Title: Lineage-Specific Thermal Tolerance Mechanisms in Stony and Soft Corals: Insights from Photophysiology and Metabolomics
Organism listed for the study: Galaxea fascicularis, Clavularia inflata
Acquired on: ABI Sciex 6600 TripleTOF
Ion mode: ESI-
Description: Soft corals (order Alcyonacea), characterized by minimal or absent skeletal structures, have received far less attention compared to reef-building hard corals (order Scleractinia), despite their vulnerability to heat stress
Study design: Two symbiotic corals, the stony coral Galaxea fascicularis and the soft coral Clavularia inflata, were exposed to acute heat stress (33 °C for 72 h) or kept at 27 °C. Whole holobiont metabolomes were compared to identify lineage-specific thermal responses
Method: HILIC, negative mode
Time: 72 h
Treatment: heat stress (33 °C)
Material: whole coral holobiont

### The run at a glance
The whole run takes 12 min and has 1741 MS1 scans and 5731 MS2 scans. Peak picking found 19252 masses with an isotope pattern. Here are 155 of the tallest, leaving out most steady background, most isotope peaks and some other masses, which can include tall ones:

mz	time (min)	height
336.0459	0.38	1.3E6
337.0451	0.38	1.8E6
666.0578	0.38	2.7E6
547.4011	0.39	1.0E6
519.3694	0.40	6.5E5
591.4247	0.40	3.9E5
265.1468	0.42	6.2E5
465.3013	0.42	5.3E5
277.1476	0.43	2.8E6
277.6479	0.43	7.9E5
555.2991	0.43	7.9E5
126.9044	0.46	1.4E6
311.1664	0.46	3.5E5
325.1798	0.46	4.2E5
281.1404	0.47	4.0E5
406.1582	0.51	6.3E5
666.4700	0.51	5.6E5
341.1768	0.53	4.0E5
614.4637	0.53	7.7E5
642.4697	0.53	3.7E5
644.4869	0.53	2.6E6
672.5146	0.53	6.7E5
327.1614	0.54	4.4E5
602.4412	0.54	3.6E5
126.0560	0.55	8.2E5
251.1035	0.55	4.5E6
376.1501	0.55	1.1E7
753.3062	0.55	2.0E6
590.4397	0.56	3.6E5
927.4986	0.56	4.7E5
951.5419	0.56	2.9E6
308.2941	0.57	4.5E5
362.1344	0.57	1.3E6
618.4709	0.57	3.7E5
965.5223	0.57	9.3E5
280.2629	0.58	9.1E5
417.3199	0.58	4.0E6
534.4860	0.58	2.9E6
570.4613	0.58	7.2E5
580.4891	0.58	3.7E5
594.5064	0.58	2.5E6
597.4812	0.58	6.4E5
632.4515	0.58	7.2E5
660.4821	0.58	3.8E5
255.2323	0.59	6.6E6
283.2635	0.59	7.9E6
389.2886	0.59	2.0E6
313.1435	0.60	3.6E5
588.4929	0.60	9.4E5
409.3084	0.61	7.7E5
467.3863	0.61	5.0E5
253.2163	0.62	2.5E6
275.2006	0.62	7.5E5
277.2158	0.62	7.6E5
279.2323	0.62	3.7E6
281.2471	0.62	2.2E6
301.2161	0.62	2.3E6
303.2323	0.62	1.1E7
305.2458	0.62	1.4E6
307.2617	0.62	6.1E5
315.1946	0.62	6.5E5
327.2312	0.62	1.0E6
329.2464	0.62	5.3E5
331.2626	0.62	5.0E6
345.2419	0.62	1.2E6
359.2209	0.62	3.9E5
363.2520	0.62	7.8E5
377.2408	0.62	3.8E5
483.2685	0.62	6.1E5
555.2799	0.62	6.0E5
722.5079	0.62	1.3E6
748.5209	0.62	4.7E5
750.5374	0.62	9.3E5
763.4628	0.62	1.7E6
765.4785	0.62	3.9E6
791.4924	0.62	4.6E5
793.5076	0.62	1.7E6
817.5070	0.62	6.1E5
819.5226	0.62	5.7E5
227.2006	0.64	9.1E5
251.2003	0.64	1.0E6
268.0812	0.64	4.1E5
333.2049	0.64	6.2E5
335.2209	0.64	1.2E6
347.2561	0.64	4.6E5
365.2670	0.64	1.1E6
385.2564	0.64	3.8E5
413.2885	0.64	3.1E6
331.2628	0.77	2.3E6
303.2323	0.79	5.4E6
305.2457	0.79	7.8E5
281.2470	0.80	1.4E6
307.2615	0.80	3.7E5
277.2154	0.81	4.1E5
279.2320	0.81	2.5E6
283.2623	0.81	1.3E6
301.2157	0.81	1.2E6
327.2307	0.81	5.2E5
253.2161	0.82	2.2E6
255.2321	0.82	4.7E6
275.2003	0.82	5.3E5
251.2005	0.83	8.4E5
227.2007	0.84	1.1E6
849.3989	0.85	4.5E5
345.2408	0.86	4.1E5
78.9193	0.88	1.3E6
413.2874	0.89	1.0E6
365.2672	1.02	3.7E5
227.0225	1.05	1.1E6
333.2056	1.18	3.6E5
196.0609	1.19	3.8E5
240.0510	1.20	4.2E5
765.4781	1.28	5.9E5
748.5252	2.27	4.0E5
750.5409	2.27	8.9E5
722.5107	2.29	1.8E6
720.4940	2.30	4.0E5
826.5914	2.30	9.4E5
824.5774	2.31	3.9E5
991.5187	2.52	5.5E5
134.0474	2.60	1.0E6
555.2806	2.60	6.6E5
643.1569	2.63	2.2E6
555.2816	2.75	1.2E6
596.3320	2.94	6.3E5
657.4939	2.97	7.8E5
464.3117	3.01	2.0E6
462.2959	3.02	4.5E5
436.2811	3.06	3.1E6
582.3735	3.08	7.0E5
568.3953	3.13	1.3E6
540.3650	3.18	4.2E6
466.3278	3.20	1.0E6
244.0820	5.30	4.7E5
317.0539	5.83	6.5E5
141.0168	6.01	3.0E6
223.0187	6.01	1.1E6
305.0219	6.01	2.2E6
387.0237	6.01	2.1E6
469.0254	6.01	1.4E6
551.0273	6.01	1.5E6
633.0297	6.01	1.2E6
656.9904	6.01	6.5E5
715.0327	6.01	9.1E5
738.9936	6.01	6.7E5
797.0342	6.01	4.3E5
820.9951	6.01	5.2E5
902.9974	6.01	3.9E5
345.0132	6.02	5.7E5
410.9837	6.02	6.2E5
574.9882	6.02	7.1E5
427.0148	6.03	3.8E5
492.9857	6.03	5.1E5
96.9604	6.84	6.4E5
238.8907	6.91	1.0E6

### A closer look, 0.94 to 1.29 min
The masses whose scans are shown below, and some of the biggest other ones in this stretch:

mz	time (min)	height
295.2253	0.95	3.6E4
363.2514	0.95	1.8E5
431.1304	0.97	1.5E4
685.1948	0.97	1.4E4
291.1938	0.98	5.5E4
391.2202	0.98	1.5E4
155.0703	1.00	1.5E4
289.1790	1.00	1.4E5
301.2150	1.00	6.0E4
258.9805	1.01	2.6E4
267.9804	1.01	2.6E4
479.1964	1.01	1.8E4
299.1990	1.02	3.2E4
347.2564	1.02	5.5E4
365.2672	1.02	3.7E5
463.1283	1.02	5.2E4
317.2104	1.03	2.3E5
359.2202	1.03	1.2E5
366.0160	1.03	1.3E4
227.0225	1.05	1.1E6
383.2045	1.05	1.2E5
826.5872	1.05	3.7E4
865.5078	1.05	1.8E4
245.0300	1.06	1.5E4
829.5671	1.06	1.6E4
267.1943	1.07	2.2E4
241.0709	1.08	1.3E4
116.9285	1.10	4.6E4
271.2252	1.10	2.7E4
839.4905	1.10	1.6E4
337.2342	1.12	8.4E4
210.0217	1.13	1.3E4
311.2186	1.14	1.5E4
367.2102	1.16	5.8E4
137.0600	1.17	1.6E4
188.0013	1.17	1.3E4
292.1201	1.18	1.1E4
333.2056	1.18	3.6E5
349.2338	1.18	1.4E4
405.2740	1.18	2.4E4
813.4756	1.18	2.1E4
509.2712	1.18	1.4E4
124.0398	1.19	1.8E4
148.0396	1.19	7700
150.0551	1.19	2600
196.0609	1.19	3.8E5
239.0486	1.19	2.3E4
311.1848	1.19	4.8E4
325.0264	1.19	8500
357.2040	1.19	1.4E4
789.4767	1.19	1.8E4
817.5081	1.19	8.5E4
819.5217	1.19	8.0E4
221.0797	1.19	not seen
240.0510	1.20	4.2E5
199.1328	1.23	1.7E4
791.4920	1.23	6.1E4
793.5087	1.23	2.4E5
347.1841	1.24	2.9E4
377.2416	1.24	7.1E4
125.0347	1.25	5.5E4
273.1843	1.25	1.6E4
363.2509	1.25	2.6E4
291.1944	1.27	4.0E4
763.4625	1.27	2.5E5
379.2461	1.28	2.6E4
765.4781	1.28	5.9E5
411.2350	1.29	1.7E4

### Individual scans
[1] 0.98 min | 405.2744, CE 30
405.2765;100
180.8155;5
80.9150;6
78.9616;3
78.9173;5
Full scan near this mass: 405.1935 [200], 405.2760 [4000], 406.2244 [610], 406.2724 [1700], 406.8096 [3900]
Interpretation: Best ion formula, uncertain: C21H42O5P-. A better scan would help confirm this.

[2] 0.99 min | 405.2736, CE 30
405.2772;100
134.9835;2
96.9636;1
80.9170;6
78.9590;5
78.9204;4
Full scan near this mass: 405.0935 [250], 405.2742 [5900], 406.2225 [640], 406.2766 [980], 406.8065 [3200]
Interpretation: Best ion formula, uncertain: C21H42O5P-. A better scan would help confirm this.

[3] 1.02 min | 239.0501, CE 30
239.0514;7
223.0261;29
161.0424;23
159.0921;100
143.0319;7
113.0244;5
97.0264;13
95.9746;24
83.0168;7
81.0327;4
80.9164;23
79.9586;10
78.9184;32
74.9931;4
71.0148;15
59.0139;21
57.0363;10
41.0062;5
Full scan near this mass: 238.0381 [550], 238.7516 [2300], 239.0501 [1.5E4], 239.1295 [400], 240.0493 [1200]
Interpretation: Likely 2-(1H-indol-3-yl)ethylsulfamic acid, O=S(=O)(O)NCCc1c[nH]c2ccccc12 (C10H12N2O3S, [M-H]-).
Ranked candidates for C10H12N2O3S [M-H]-:
  2-(1H-indol-3-yl)ethylsulfamic acid, O=S(=O)(O)NCCc1c[nH]c2ccccc12 0.72
  something else 0.28
Annotated peaks:
  239.0514 = C10H11N2O3S- precursor
  159.0921 = C10H11N2- (*NCCc1c[nH]c2ccccc12)
  113.0244 = C5H5O3-
  71.0148 = C3H3O2-
  59.0139 = C2H3O2-

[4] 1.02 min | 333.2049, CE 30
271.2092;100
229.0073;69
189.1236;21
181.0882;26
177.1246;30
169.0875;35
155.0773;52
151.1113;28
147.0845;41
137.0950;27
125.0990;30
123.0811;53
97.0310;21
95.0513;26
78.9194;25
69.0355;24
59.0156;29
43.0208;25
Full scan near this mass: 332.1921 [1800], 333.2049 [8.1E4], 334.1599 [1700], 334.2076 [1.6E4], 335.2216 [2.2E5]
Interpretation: Composition C20H29O4-; not identified further. Some main peaks are unassigned, so the spectrum may be mixed.

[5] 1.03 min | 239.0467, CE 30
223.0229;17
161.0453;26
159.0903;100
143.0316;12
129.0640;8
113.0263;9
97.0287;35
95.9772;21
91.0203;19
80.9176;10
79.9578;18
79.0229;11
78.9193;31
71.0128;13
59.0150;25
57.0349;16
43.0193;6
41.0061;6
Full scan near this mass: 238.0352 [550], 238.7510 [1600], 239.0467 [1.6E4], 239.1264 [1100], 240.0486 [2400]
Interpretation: Composition C10H11N2O3S-; not identified further. Some main peaks are unassigned, so the spectrum may be mixed.

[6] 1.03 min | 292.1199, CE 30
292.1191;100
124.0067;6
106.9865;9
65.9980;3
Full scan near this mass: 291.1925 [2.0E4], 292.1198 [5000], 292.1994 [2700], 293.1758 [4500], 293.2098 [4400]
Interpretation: C12H22NO5S-; most likely C12H23NO5S as [M-H]-. No structure assigned. A better scan would help confirm this.
Annotated peaks:
  292.1191 = C12H22NO5S- precursor
  124.0067 = C2H6NO3S-
  65.9980 = C3NO-

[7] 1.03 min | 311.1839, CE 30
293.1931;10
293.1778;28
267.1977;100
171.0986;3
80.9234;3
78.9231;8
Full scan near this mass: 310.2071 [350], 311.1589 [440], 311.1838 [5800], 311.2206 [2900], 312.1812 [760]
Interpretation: Composition C17H27O5-; not identified further.
Annotated peaks:
  293.1778 = C17H25O4- loss of H2O
  267.1977 = C16H27O3- loss of CO2

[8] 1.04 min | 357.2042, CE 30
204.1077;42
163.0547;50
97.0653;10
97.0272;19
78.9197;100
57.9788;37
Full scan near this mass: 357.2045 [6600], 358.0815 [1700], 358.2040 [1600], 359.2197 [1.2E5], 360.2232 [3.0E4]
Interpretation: Best ion formula, uncertain: C22H29O4-. A better scan would help confirm this. Some main peaks are unassigned, so the spectrum may be mixed.

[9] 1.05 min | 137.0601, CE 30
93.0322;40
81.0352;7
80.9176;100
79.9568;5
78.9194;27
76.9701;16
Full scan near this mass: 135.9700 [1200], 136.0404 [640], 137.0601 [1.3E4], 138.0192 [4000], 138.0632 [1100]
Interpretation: Best ion formula, uncertain: C8H9O2-. A better scan would help confirm this. Some main peaks are unassigned, so the spectrum may be mixed.

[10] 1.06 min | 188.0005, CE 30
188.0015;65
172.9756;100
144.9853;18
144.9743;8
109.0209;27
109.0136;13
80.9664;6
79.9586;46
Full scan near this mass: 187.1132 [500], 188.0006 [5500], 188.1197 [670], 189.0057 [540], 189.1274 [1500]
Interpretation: Reads as inorganic or metal-containing ion. A better scan would help confirm this.

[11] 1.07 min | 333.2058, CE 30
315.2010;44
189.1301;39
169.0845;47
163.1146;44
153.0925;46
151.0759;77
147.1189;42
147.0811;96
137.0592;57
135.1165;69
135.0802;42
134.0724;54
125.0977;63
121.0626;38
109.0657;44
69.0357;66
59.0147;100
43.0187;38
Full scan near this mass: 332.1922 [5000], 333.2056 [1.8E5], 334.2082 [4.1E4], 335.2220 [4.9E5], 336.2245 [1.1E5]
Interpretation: C20H29O4-; most likely C20H30O4 as [M-H]-. No structure assigned.
Annotated peaks:
  153.0925 = C9H13O2-
  151.0759 = C9H11O2-
  147.1189 = C11H15-
  147.0811 = C10H11O-
  137.0592 = C8H9O2-
  135.1165 = C10H15-
  135.0802 = C9H11O-
  125.0977 = C8H13O-
  109.0657 = C7H9O-
  69.0357 = C4H5O-
  59.0147 = C2H3O2-
  43.0187 = C2H3O-

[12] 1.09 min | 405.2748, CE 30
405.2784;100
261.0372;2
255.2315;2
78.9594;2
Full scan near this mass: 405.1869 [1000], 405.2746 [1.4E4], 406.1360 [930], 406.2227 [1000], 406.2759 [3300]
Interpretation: Best ion formula, uncertain: C21H42O5P-.
Ranked candidates for C21H43O5P [M-H]-:
  1-octadecoxyprop-1-enyl dihydrogen phosphate, CC=C(OCCCCCCCCCCCCCCCCCC)OP(=O)(O)O 0.21
  icosoxycarbonylphosphonic acid, CCCCCCCCCCCCCCCCCCCCOC(=O)P(=O)(O)O 0.04
  something else 0.75
Annotated peaks:
  405.2784 = C21H42O5P- precursor
  255.2315 = C16H31O2-
  78.9594 = O3P-

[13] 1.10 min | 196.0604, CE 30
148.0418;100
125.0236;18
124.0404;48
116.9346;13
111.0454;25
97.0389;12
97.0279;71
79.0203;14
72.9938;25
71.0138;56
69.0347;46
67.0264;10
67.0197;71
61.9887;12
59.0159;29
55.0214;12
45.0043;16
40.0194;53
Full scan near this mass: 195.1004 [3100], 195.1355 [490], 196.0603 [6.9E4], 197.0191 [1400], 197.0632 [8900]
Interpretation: Composition C9H10NO4-; not identified further.
Annotated peaks:
  125.0236 = C6H5O3- loss of C3H5NO
  124.0404 = C6H6NO2- loss of C3H4O2
  111.0454 = C6H7O2- loss of C3H3NO2
  97.0279 = C5H5O2- loss of C4H5NO2
  79.0203 = C5H3O-
  72.9938 = C2HO3-
  71.0138 = C3H3O2-
  69.0347 = C4H5O-
  67.0197 = C4H3O-
  40.0194 = C2H2N-

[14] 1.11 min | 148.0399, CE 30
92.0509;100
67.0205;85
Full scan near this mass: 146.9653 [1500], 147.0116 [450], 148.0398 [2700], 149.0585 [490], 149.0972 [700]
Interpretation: C8H6NO2-; most likely C8H7NO2 as [M-H]-. No structure assigned. A better scan would help confirm this.
Annotated peaks:
  92.0509 = C6H6N- loss of C2O2

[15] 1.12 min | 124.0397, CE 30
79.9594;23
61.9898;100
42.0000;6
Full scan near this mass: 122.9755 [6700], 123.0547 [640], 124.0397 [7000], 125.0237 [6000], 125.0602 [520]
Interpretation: Elutes with scan 13, whose fragments include this mass, so it may be a piece broken off in the ion source. Going by this scan only: Best ion formula, uncertain: C6H6NO2-. Possibly formed in the source. Some main peaks are unassigned, so the spectrum may be mixed.

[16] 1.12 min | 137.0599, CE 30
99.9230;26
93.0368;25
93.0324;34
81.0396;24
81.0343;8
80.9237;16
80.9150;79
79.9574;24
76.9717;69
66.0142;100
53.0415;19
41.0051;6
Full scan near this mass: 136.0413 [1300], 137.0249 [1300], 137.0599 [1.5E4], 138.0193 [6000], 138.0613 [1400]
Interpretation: Elutes with scan 11, which has this ion among its fragments, so it may be a piece broken off in the ion source. From this scan alone: Best ion formula, uncertain: C8H9O2-. Some main peaks are unassigned, so the spectrum may be mixed.

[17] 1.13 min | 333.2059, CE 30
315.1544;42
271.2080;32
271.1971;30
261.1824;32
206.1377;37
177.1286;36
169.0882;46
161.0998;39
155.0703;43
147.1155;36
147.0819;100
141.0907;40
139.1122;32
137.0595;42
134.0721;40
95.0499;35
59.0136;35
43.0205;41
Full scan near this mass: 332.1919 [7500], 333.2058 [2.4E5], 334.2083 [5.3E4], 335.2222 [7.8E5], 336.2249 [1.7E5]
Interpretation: C20H29O4-; most likely C20H30O4 as [M-H]-. No structure assigned.
Annotated peaks:
  271.2080 = C19H27O- loss of CH2O3
  177.1286 = C12H17O-
  169.0882 = C9H13O3-
  155.0703 = C8H11O3-
  147.0819 = C10H11O-
  141.0907 = C8H13O2-
  139.1122 = C9H15O-
  137.0595 = C8H9O2-
  95.0499 = C6H7O-
  59.0136 = C2H3O2-

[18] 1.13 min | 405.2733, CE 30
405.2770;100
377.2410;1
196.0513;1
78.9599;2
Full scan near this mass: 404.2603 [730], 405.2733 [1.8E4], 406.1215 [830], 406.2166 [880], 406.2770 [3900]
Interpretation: Best ion formula, uncertain: C21H42O5P-. A better scan would help confirm this.
Annotated peaks:
  405.2770 = C21H42O5P- precursor
  78.9599 = O3P-

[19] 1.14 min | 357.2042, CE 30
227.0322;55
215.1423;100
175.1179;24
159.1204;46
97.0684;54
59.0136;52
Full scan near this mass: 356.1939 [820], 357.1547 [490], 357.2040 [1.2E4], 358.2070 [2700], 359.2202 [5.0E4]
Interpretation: Composition C20H30NaO4-; not identified further. Another ion of the same compound would help confirm this.

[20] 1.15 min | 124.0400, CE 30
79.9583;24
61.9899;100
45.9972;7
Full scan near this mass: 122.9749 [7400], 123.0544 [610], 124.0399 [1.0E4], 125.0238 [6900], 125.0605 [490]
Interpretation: Elutes with scan 13, whose fragments include this mass, so it may be a piece broken off in the ion source. From this scan alone: Best ion formula, uncertain: C6H6NO2-. A better scan would help confirm this. Some main peaks are unassigned, so the spectrum may be mixed.

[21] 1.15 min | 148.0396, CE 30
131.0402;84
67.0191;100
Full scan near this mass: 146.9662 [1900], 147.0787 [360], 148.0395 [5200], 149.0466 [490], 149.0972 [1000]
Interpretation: C8H6NO2-; most likely C8H7NO2 as [M-H]-. No structure assigned. A better scan would help confirm this.
Annotated peaks:
  67.0191 = C4H3O- loss of C4H3NO

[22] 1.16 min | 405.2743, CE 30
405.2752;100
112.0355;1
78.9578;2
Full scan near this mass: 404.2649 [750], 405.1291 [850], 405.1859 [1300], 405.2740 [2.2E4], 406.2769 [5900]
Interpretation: Best ion formula, uncertain: C21H42O5P-. A better scan would help confirm this.
Annotated peaks:
  405.2752 = C21H42O5P- precursor
  78.9578 = O3P-

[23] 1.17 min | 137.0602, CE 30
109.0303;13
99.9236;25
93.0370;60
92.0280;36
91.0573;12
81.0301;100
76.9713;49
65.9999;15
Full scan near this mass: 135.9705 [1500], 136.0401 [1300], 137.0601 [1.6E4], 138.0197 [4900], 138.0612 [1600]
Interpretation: Elutes with scan 11, whose fragments include this mass, so it may be a piece formed before the scan. Going by this scan only: Best ion formula, uncertain: C8H9O2-. Some main peaks are unassigned, so the spectrum may be mixed.

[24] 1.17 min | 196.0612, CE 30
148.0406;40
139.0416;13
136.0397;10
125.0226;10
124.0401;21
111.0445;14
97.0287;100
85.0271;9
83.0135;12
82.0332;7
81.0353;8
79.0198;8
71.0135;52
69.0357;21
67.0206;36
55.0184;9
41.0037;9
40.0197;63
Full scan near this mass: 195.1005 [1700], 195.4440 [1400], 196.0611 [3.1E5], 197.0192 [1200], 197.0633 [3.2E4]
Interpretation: Composition C9H10NO4-; not identified further.
Annotated peaks:
  148.0406 = C8H6NO2- loss of CH4O2
  136.0397 = C7H6NO2- loss of C2H4O2
  125.0226 = C6H5O3- loss of C3H5NO
  124.0401 = C6H6NO2- loss of C3H4O2
  111.0445 = C6H7O2- loss of C3H3NO2
  97.0287 = C5H5O2- loss of C4H5NO2
  83.0135 = C4H3O2-
  81.0353 = C5H5O-
  79.0198 = C5H3O-
  71.0135 = C3H3O2-
  69.0357 = C4H5O-
  55.0184 = C3H3O-
  41.0037 = C2HO-
  40.0197 = C2H2N-

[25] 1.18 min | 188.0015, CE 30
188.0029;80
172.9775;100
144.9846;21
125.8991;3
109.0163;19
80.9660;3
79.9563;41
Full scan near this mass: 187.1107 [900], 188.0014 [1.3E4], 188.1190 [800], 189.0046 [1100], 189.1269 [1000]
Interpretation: Composition C6H6NO4S-; not identified further.

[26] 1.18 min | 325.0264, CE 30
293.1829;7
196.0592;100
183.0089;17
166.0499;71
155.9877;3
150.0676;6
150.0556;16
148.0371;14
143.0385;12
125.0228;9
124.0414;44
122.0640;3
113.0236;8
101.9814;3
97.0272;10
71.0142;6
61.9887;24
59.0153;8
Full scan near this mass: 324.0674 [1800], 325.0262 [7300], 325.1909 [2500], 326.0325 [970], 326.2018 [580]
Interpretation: Small ions: 71.0142 C3H3O2-, 59.0153 C2H3O2-. No confident formula. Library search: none.

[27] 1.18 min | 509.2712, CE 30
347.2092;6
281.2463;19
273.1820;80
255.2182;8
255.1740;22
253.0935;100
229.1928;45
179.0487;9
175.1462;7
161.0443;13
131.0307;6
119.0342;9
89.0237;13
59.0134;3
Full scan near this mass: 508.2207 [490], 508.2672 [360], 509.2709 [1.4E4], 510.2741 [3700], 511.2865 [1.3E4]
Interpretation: Best ion formula, uncertain: C27H41O9-.
Annotated peaks:
  347.2092 = C17H31O7-
  281.2463 = C18H33O2-
  255.1740 = C18H23O-
  253.0935 = C9H17O8-
  179.0487 = C13H7O-
  161.0443 = C6H9O5-
  119.0342 = C4H7O4-
  89.0237 = C3H5O3-

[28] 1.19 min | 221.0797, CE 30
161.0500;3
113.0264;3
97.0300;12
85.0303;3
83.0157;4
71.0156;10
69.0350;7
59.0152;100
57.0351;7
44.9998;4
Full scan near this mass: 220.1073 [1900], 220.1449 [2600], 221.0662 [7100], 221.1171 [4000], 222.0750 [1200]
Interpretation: Candidate ion formulas, none certain: C12H13O4-, score 0.82. The first would be C12H14O4 as [M-H]-. Under C12H13O4-: fragments: 97.0300 C5H5O2-, 69.0350 C4H5O-, 59.0152 C2H3O2-, 57.0351 C3H5O-. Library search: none.

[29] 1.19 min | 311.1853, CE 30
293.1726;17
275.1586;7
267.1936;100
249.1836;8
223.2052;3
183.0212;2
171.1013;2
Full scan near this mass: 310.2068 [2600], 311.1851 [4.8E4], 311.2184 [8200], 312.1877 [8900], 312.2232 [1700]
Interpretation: C17H27O5-; most likely C17H28O5 as [M-H]-. No structure assigned.
Ranked candidates for C17H28O5 [M-H]-:
  11-(2-hydroxy-3,4-dimethyl-5-oxofuran-2-yl)undecanoic acid, CC1=C(C)C(O)(CCCCCCCCCCC(=O)O)OC1=O 0.35
  something else 0.65
Annotated peaks:
  293.1726 = C17H25O4- loss of H2O
  267.1936 = C16H27O3- loss of CO2
  249.1836 = C16H25O2- loss of CH2O3

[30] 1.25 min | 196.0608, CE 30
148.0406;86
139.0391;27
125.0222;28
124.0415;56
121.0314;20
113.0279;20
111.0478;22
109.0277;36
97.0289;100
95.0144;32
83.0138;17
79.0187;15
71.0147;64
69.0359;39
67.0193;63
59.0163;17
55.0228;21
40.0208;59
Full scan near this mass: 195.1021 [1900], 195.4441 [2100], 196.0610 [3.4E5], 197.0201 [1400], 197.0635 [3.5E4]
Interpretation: Composition C9H10NO4-; not identified further.
Annotated peaks:
  148.0406 = C8H6NO2- loss of CH4O2
  139.0391 = C7H7O3- loss of C2H3NO
  124.0415 = C6H6NO2- loss of C3H4O2
  97.0289 = C5H5O2- loss of C4H5NO2
  95.0144 = C5H3O2-
  83.0138 = C4H3O2-
  79.0187 = C5H3O-
  71.0147 = C3H3O2-
  69.0359 = C4H5O-
  67.0193 = C4H3O-

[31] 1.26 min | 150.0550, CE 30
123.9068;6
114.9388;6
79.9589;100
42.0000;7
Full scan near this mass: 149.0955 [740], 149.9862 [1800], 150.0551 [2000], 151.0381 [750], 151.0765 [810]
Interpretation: Best ion formula, uncertain: C8H8NO2-. Some main peaks are unassigned, so the spectrum may be mixed. The spectrum may be mixed.

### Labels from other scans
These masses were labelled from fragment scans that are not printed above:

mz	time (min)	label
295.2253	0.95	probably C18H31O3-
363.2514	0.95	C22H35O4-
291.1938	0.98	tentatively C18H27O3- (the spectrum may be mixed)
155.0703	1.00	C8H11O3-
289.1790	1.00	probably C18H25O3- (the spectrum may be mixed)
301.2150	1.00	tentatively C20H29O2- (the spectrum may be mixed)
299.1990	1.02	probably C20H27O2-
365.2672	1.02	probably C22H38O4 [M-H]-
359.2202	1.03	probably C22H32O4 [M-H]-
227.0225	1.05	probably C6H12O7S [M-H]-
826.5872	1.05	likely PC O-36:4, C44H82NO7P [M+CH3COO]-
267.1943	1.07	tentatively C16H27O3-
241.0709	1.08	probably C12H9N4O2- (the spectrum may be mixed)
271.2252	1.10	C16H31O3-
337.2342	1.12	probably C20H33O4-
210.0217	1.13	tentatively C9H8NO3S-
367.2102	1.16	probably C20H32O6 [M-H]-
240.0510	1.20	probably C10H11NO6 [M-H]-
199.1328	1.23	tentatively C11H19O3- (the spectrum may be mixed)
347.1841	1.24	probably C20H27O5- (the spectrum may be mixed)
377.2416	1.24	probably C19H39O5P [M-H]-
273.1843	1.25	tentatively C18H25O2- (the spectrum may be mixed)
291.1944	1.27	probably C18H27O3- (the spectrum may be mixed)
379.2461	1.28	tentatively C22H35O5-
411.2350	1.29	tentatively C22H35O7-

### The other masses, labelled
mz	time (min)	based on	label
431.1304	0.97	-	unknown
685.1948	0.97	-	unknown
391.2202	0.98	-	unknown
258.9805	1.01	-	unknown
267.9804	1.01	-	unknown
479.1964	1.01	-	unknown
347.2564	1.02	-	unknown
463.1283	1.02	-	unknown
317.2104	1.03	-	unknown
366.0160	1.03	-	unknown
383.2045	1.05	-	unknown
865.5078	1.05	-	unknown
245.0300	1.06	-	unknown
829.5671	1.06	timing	probably [M+NO3]- of the molecule that gives 826.5872 (likely PC O-36:4)
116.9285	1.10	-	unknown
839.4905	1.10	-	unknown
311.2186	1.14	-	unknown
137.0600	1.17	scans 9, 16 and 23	tentatively C8H9O2- (the spectrum may be mixed)
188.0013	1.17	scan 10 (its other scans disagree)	probably an inorganic or metal-containing ion
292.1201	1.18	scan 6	probably C12H23NO5S [M-H]-
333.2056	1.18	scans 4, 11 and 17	probably C20H30O4 [M-H]-
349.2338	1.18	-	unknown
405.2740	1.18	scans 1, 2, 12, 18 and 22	tentatively C21H42O5P-
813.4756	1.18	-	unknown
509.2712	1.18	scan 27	tentatively C27H41O9-
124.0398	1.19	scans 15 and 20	tentatively C6H6NO2- (the spectrum may be mixed)
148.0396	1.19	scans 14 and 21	probably C8H7NO2 [M-H]-
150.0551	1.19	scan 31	tentatively C8H8NO2- (the spectrum may be mixed)
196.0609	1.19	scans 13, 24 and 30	C9H10NO4-
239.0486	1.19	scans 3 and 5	likely 2-(1H-indol-3-yl)ethylsulfamic acid, C10H12N2O3S [M-H]-
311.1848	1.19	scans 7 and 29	probably C17H28O5 [M-H]-
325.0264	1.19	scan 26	unknown
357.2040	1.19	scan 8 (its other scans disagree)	tentatively C22H29O4- (the spectrum may be mixed)
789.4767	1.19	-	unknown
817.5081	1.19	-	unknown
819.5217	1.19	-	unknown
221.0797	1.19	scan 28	unknown
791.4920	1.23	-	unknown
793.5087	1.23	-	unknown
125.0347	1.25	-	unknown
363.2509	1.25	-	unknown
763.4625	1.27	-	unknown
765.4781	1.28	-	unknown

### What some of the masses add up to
- At 1.05 min, 2 masses probably come from one molecule, likely PC O-36:4 (C44H82NO7P): 826.5872 [M+CH3COO]- and 829.5671 [M+NO3]-.